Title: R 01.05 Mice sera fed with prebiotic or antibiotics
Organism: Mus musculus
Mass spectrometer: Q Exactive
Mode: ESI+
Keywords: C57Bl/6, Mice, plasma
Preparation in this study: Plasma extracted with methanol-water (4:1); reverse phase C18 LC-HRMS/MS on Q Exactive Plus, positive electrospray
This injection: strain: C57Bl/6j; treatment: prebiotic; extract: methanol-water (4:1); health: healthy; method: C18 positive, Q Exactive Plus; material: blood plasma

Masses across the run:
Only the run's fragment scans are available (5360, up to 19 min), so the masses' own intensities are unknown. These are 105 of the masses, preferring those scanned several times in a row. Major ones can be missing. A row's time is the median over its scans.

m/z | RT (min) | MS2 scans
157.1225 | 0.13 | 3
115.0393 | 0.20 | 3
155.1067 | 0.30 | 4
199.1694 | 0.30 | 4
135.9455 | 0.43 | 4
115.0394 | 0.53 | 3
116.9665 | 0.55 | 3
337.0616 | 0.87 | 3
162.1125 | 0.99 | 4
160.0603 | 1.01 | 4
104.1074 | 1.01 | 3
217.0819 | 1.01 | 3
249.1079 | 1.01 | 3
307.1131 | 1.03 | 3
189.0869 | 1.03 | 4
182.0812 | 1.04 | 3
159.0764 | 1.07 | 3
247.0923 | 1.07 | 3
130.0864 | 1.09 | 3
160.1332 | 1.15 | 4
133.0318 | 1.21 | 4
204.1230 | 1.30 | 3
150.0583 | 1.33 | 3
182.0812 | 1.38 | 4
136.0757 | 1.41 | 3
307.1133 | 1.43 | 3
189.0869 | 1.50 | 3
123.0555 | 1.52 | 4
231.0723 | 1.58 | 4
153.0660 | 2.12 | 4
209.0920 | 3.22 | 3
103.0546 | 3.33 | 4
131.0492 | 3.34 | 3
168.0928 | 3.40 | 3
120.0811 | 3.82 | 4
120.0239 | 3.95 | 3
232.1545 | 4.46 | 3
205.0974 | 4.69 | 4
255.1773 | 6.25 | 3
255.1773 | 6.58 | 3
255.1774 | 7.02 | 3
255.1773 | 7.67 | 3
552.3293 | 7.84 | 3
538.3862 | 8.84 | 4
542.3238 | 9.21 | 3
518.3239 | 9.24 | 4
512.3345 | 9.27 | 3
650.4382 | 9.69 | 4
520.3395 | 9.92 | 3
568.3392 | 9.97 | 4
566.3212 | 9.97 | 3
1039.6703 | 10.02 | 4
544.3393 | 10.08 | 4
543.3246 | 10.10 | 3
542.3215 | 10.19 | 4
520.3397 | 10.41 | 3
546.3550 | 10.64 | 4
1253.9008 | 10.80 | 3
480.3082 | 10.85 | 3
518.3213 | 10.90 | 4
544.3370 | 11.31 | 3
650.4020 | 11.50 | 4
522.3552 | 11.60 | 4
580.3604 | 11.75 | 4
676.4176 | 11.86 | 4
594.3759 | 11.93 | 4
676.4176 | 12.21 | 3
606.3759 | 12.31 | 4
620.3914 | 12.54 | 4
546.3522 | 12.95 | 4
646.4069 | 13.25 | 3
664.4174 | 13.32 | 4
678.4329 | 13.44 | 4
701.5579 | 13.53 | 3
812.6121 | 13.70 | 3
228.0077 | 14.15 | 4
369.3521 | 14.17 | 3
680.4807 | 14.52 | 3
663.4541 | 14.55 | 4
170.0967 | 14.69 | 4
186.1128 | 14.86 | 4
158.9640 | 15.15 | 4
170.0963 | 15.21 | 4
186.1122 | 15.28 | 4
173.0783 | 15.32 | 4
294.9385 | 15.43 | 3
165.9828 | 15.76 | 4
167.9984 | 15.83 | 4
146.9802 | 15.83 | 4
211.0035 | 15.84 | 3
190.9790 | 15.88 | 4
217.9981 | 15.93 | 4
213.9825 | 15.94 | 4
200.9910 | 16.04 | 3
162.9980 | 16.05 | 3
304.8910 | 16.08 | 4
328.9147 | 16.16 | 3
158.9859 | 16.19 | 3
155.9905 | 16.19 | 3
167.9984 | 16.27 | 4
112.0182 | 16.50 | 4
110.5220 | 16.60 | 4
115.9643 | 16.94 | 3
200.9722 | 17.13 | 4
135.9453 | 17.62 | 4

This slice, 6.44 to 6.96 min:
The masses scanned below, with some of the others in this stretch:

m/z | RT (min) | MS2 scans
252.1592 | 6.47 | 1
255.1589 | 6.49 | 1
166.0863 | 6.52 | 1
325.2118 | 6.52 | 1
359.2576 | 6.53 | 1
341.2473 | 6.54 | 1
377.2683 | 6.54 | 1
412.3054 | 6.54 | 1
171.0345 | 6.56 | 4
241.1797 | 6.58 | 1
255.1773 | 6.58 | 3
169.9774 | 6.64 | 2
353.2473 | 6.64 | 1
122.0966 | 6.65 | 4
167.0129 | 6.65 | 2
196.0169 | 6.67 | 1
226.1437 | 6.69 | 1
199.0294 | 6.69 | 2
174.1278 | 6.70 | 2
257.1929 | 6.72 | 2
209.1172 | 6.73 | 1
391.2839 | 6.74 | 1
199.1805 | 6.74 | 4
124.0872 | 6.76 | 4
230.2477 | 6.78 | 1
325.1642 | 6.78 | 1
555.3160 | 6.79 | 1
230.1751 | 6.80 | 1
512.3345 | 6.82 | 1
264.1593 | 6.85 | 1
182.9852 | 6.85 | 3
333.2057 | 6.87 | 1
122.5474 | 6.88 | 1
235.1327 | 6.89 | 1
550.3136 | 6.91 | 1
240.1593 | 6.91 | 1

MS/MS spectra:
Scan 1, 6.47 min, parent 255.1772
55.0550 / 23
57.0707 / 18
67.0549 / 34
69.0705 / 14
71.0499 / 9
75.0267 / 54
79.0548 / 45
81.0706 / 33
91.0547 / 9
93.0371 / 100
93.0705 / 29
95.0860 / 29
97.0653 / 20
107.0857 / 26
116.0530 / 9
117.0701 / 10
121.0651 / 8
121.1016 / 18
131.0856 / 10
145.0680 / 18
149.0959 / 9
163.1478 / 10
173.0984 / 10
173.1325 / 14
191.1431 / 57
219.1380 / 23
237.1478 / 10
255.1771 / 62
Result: Formula candidates: C15H27OS+, score 0.43. Small ions: 121.1016 C9H13+, 107.0857 C8H11+, 97.0653 C6H9O+, 95.0860 C7H11+, 93.0705 C7H9+, 81.0706 C6H9+, 79.0548 C6H7+, 71.0499 C4H7O+, 69.0705 C5H9+, 67.0549 C5H7+, 57.0707 C4H9+, 55.0550 C4H7+.

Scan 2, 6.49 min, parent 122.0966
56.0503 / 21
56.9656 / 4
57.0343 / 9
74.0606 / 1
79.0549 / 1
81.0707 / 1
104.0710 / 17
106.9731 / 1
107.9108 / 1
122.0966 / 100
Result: [M+H]+ of C8H11N; best candidate, uncertain: Phenethylamine, NCCc1ccccc1.

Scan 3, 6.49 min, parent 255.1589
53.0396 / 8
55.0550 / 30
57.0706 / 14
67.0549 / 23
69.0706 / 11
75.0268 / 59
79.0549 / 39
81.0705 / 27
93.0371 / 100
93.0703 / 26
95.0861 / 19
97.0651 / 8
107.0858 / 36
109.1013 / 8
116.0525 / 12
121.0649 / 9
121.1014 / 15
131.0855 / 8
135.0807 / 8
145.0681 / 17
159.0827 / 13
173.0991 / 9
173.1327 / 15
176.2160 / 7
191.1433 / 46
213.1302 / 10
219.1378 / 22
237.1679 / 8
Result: Best ion formula, uncertain: C14H23O4+.
Peak formulas, by exact mass: m/z 53.0396 C4H5+; m/z 55.0550 C4H7+; m/z 57.0706 C4H9+; m/z 67.0549 C5H7+; m/z 69.0706 C5H9+; m/z 79.0549 C6H7+; m/z 81.0705 C6H9+; m/z 93.0703 C7H9+; m/z 95.0861 C7H11+; m/z 97.0651 C6H9O+; m/z 107.0858 C8H11+; m/z 109.1013 C8H13+; m/z 121.0649 C8H9O+; m/z 121.1014 C9H13+; m/z 131.0855 C10H11+; m/z 135.0807 C9H11O+; m/z 173.1327 C13H17+; m/z 191.1433 C13H19O+ (CH2O2 + H2O lost)
Candidates for C14H22O4 [M+H]+, with the chance of each: C=C1C(=O)OC(CCCCCCCC)C1C(=O)O 0.20; something else 0.80

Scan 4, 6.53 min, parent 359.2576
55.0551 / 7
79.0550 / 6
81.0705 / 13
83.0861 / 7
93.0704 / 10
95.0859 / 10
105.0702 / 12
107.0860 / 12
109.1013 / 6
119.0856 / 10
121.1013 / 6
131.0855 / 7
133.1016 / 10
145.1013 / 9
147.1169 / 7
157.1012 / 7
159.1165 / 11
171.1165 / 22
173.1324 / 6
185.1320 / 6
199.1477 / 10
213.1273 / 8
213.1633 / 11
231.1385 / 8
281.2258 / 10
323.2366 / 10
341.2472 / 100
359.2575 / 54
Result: [M+H-2H2O]+ of C23H38O5; best candidate, uncertain: Norcholic acid, CC(CC(=O)O)C1CCC2C3C(O)CC4CC(O)CCC4(C)C3CC(O)C12C.

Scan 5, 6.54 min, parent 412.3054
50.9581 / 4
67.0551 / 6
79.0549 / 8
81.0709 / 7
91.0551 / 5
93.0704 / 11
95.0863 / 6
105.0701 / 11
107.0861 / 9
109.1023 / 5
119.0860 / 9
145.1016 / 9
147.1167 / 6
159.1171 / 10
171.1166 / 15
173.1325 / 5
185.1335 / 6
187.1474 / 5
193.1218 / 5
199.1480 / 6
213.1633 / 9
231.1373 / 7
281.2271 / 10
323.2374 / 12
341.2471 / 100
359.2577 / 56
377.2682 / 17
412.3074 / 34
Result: Appears at about the same time as scan 4, and together they fit one molecule, C23H38O5, as [M+H-2H2O]+ there and [M+NH4]+ here. The ion is then C23H42NO5+.

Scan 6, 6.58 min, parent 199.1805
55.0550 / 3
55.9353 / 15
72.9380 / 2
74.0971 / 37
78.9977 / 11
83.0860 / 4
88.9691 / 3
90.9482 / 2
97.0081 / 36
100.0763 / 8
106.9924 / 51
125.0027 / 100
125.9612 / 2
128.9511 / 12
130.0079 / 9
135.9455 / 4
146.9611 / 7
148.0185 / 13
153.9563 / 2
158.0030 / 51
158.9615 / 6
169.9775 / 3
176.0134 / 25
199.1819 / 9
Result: Best ion formula, uncertain: C11H23N2O+. A better scan would help confirm this. Much of the strong signal is not assigned to this ion.

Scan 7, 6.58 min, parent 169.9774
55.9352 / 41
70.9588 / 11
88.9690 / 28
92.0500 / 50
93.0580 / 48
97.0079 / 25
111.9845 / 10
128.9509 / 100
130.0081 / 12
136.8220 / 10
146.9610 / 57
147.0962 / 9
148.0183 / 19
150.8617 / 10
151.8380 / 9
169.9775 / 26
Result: Likely inorganic or metal-containing ion.

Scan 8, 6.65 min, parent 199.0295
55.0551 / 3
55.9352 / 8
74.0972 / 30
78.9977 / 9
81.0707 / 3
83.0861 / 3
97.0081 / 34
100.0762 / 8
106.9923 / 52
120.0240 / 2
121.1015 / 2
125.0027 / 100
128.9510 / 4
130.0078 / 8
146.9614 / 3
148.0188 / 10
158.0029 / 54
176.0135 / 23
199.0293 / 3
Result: Unknown.

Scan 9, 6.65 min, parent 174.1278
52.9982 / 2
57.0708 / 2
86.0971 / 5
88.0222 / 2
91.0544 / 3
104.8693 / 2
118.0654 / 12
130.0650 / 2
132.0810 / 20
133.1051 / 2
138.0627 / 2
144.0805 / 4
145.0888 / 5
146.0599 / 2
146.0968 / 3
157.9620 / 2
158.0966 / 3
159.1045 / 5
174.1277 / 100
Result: [M+H]+ of C12H15N, probably 2,2,4-Trimethyl-1,2-dihydroquinoline, CC1=CC(C)(C)Nc2ccccc21. Likely class: Quinolines and derivatives.
Peak formulas, by exact mass: m/z 57.0708 C4H9+; m/z 86.0971 C5H12N+ (C7H4 lost); m/z 91.0544 C7H7+ (C5H9N lost); m/z 118.0654 C8H8N+ (C4H8 lost); m/z 130.0650 C9H8N+ (C3H8 lost); m/z 132.0810 C9H10N+ (C3H6 lost); m/z 144.0805 C10H10N+ (C2H6 lost); m/z 145.0888 C10H11N+•; m/z 146.0968 C10H12N+ (C2H4 lost); m/z 158.0966 C11H12N+ (CH4 lost); m/z 159.1045 C11H13N+•; m/z 174.1277 C12H16N+ (precursor)
Candidates for C12H15N [M+H]+, with the chance of each: 2,2,4-Trimethyl-1,2-dihydroquinoline, CC1=CC(C)(C)Nc2ccccc21 0.84; something else 0.16

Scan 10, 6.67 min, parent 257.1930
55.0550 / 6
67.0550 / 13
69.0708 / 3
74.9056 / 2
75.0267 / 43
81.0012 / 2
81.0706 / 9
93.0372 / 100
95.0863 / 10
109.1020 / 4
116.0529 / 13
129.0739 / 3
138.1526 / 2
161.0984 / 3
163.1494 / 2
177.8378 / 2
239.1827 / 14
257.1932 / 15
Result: Reads as aluminium adduct ion (AlC13H28NO2+).

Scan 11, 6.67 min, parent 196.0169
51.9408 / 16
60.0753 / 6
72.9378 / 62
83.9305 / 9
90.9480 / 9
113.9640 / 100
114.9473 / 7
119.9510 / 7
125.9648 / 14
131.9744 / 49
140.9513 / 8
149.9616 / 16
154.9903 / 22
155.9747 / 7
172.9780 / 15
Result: Likely inorganic or metal-containing ion.

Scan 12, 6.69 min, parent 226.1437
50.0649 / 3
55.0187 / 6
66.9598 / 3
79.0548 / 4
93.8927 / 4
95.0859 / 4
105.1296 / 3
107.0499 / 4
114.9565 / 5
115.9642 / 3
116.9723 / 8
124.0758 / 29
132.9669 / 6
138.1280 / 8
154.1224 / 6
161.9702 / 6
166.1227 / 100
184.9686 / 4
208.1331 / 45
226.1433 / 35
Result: Ion C12H20NO3+, likely [M+H]+ of C12H19NO3; structure open.
Peak formulas, by exact mass: m/z 55.0187 C3H3O+; m/z 124.0758 C7H10NO+; m/z 138.1280 C9H16N+ (C3H4O3 lost); m/z 154.1224 C9H16NO+ (C3H4O2 lost); m/z 166.1227 C10H16NO+ (C2H4O2 lost); m/z 208.1331 C12H18NO2+ (H2O lost); m/z 226.1433 C12H20NO3+ (precursor)

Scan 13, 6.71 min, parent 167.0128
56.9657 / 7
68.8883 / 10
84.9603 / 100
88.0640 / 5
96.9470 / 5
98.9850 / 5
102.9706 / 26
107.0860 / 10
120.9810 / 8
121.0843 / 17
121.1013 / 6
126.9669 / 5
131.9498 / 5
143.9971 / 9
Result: Likely inorganic or metal-containing ion.

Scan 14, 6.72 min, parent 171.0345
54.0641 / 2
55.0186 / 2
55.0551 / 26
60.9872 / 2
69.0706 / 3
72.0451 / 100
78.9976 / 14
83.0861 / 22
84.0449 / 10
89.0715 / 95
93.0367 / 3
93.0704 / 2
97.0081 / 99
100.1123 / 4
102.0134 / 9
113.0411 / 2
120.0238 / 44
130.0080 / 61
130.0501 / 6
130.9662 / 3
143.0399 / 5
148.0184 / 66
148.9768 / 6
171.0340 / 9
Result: Small ions: 84.0449 C4H6NO+, 55.0551 C4H7+.

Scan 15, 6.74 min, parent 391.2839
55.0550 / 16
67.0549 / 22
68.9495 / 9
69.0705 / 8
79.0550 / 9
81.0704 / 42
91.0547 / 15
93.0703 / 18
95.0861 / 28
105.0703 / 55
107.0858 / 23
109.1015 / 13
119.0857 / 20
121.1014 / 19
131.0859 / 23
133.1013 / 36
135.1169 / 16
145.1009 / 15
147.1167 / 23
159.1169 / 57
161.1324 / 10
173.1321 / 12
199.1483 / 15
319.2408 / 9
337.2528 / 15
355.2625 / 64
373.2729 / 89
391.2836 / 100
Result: Ion C24H39O4+, likely [M+H]+ of C24H38O4; structure open. Likely class: Steroids and steroid derivatives.
Peak formulas, by exact mass: m/z 55.0550 C4H7+; m/z 67.0549 C5H7+; m/z 69.0705 C5H9+; m/z 79.0550 C6H7+; m/z 81.0704 C6H9+; m/z 91.0547 C7H7+; m/z 93.0703 C7H9+; m/z 95.0861 C7H11+; m/z 105.0703 C8H9+; m/z 107.0858 C8H11+; m/z 109.1015 C8H13+; m/z 119.0857 C9H11+; m/z 121.1014 C9H13+; m/z 131.0859 C10H11+; m/z 133.1013 C10H13+; m/z 135.1169 C10H15+; m/z 145.1009 C11H13+; m/z 147.1167 C11H15+; m/z 159.1169 C12H15+; m/z 161.1324 C12H17+; m/z 199.1483 C15H19+; m/z 337.2528 C24H33O+ (3 H2O lost); m/z 391.2836 C24H39O4+ (precursor)
Candidates for C24H38O4 [M+H]+, with the chance of each: CC(CCC(=O)O)C1CCC2C3CC(=O)C4CC(O)CCC4(C)C3CCC12C 0.09; 3beta,7beta-Dihydroxychol-5-en-24-oic Acid, CC(CCC(=O)O)C1CCC2C3C(O)C=C4CC(O)CCC4(C)C3CCC12C 0.05; something else 0.86

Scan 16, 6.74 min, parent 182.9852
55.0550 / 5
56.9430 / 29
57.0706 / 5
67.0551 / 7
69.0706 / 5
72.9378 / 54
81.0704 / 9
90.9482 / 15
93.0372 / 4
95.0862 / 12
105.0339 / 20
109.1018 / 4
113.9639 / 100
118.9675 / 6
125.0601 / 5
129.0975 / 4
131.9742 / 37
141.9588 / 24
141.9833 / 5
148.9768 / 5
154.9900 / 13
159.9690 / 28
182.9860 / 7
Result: Likely inorganic or metal-containing ion. A better scan would help confirm this.

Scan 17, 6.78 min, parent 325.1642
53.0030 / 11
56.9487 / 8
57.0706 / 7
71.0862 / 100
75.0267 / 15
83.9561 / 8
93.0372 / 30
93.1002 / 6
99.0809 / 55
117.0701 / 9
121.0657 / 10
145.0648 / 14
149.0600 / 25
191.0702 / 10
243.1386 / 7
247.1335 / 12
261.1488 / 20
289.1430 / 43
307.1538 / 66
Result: Best ion formula, uncertain: C17H25O6+.
Peak formulas, by exact mass: m/z 53.0030 C3HO+; m/z 57.0706 C4H9+; m/z 71.0862 C5H11+; m/z 99.0809 C6H11O+; m/z 117.0701 C9H9+; m/z 121.0657 C8H9O+; m/z 145.0648 C10H9O+; m/z 149.0600 C9H9O2+; m/z 191.0702 C11H11O3+; m/z 243.1386 C16H19O2+; m/z 247.1335 C15H19O3+ (C2H6O3 lost); m/z 261.1488 C16H21O3+ (CH2O2 + H2O lost)

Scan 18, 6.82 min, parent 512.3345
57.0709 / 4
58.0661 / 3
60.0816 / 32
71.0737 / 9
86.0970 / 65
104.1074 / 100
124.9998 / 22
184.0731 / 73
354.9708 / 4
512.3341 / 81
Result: A weak lead: LPC 16:0;O, C24H50NO8P, [M+H]+.
Peak formulas, by exact mass: m/z 57.0709 C4H9+; m/z 60.0816 C3H10N+; m/z 86.0970 C5H12N+; m/z 104.1074 C5H14NO+; m/z 124.9998 C2H6O4P+; m/z 184.0731 C5H15NO4P+; m/z 512.3341 C24H51NO8P+ (precursor)

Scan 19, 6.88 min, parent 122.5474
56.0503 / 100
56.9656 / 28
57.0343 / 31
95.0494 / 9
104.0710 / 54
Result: Unknown.

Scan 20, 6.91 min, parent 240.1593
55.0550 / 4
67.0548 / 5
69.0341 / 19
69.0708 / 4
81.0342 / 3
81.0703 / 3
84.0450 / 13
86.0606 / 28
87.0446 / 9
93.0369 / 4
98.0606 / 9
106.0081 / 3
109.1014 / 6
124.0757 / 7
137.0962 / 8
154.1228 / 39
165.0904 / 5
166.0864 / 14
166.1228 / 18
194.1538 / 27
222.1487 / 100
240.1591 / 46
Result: Ion C13H22NO3+, likely [M+H]+ of C13H21NO3; structure open.
Peak formulas, by exact mass: m/z 67.0548 C5H7+; m/z 69.0341 C4H5O+; m/z 84.0450 C4H6NO+; m/z 86.0606 C4H8NO+; m/z 87.0446 C4H7O2+; m/z 98.0606 C5H8NO+; m/z 109.1014 C8H13+; m/z 124.0757 C7H10NO+; m/z 137.0962 C9H13O+; m/z 154.1228 C9H16NO+ (C4H6O2 lost); m/z 166.0864 C9H12NO2+ (C4H10O lost); m/z 166.1228 C10H16NO+ (C3H6O2 lost); m/z 194.1538 C12H20NO+ (CH2O2 lost); m/z 222.1487 C13H20NO2+ (H2O lost); m/z 240.1591 C13H22NO3+ (precursor)

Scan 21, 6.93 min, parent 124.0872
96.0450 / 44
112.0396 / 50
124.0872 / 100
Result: Best ion formula, uncertain: C6H10N3+.

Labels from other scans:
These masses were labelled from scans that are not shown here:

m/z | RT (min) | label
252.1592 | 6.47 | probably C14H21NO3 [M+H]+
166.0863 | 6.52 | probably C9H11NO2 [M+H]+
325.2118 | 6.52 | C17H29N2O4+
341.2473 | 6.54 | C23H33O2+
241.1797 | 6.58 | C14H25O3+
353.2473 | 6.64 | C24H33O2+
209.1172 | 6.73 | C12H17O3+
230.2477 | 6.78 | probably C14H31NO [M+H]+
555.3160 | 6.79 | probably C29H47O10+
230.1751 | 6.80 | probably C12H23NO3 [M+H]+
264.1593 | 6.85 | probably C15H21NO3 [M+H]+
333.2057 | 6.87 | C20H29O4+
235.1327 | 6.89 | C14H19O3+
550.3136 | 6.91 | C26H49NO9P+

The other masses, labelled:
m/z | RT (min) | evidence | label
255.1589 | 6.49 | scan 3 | tentatively C14H23O4+
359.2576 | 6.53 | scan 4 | tentatively Norcholic acid, C23H38O5 [M+H-2H2O]+
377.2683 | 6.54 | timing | probably [M+H-H2O]+ of the molecule that gives 359.2576 (tentatively Norcholic acid)
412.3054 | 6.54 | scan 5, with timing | probably [M+NH4]+ of the molecule that gives 359.2576 (tentatively Norcholic acid)
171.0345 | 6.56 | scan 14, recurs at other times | not assigned (perhaps background, or a peak's tail)
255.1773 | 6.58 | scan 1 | not assigned
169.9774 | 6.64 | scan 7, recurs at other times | probably an inorganic or metal-containing ion (perhaps background, or a peak's tail)
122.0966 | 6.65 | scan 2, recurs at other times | tentatively Phenethylamine, C8H11N [M+H]+ (perhaps background, or a peak's tail)
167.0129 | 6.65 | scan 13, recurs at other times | probably an inorganic or metal-containing ion (perhaps background, or a peak's tail)
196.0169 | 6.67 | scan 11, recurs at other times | probably an inorganic or metal-containing ion (perhaps background, or a peak's tail)
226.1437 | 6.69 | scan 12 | probably C12H19NO3 [M+H]+
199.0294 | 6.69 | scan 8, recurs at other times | not assigned (perhaps background, or a peak's tail)
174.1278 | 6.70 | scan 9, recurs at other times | likely 2,2,4-Trimethyl-1,2-dihydroquinoline, C12H15N [M+H]+, usually a lab contaminant (perhaps background, or a peak's tail)
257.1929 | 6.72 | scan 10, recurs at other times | probably an aluminium adduct ion (perhaps background, or a peak's tail)
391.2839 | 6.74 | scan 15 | probably C24H38O4 [M+H]+
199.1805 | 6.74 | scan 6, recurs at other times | tentatively C11H23N2O+ (the spectrum may be mixed) (perhaps background, or a peak's tail)
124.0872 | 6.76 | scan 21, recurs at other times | tentatively C6H10N3+ (perhaps background, or a peak's tail)
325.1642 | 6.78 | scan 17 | tentatively C17H25O6+
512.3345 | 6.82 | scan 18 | tentatively LPC 16:0;O, C24H50NO8P [M+H]+
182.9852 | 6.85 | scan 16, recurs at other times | probably an inorganic or metal-containing ion (perhaps background, or a peak's tail)
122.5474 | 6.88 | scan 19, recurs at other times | not assigned (perhaps background, or a peak's tail)
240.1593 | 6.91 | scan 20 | probably C13H21NO3 [M+H]+

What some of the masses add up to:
- At 6.53 min, 3 masses probably come from one molecule, tentatively Norcholic acid (C23H38O5): 359.2576 [M+H-2H2O]+, 412.3054 [M+NH4]+ and 377.2683 [M+H-H2O]+.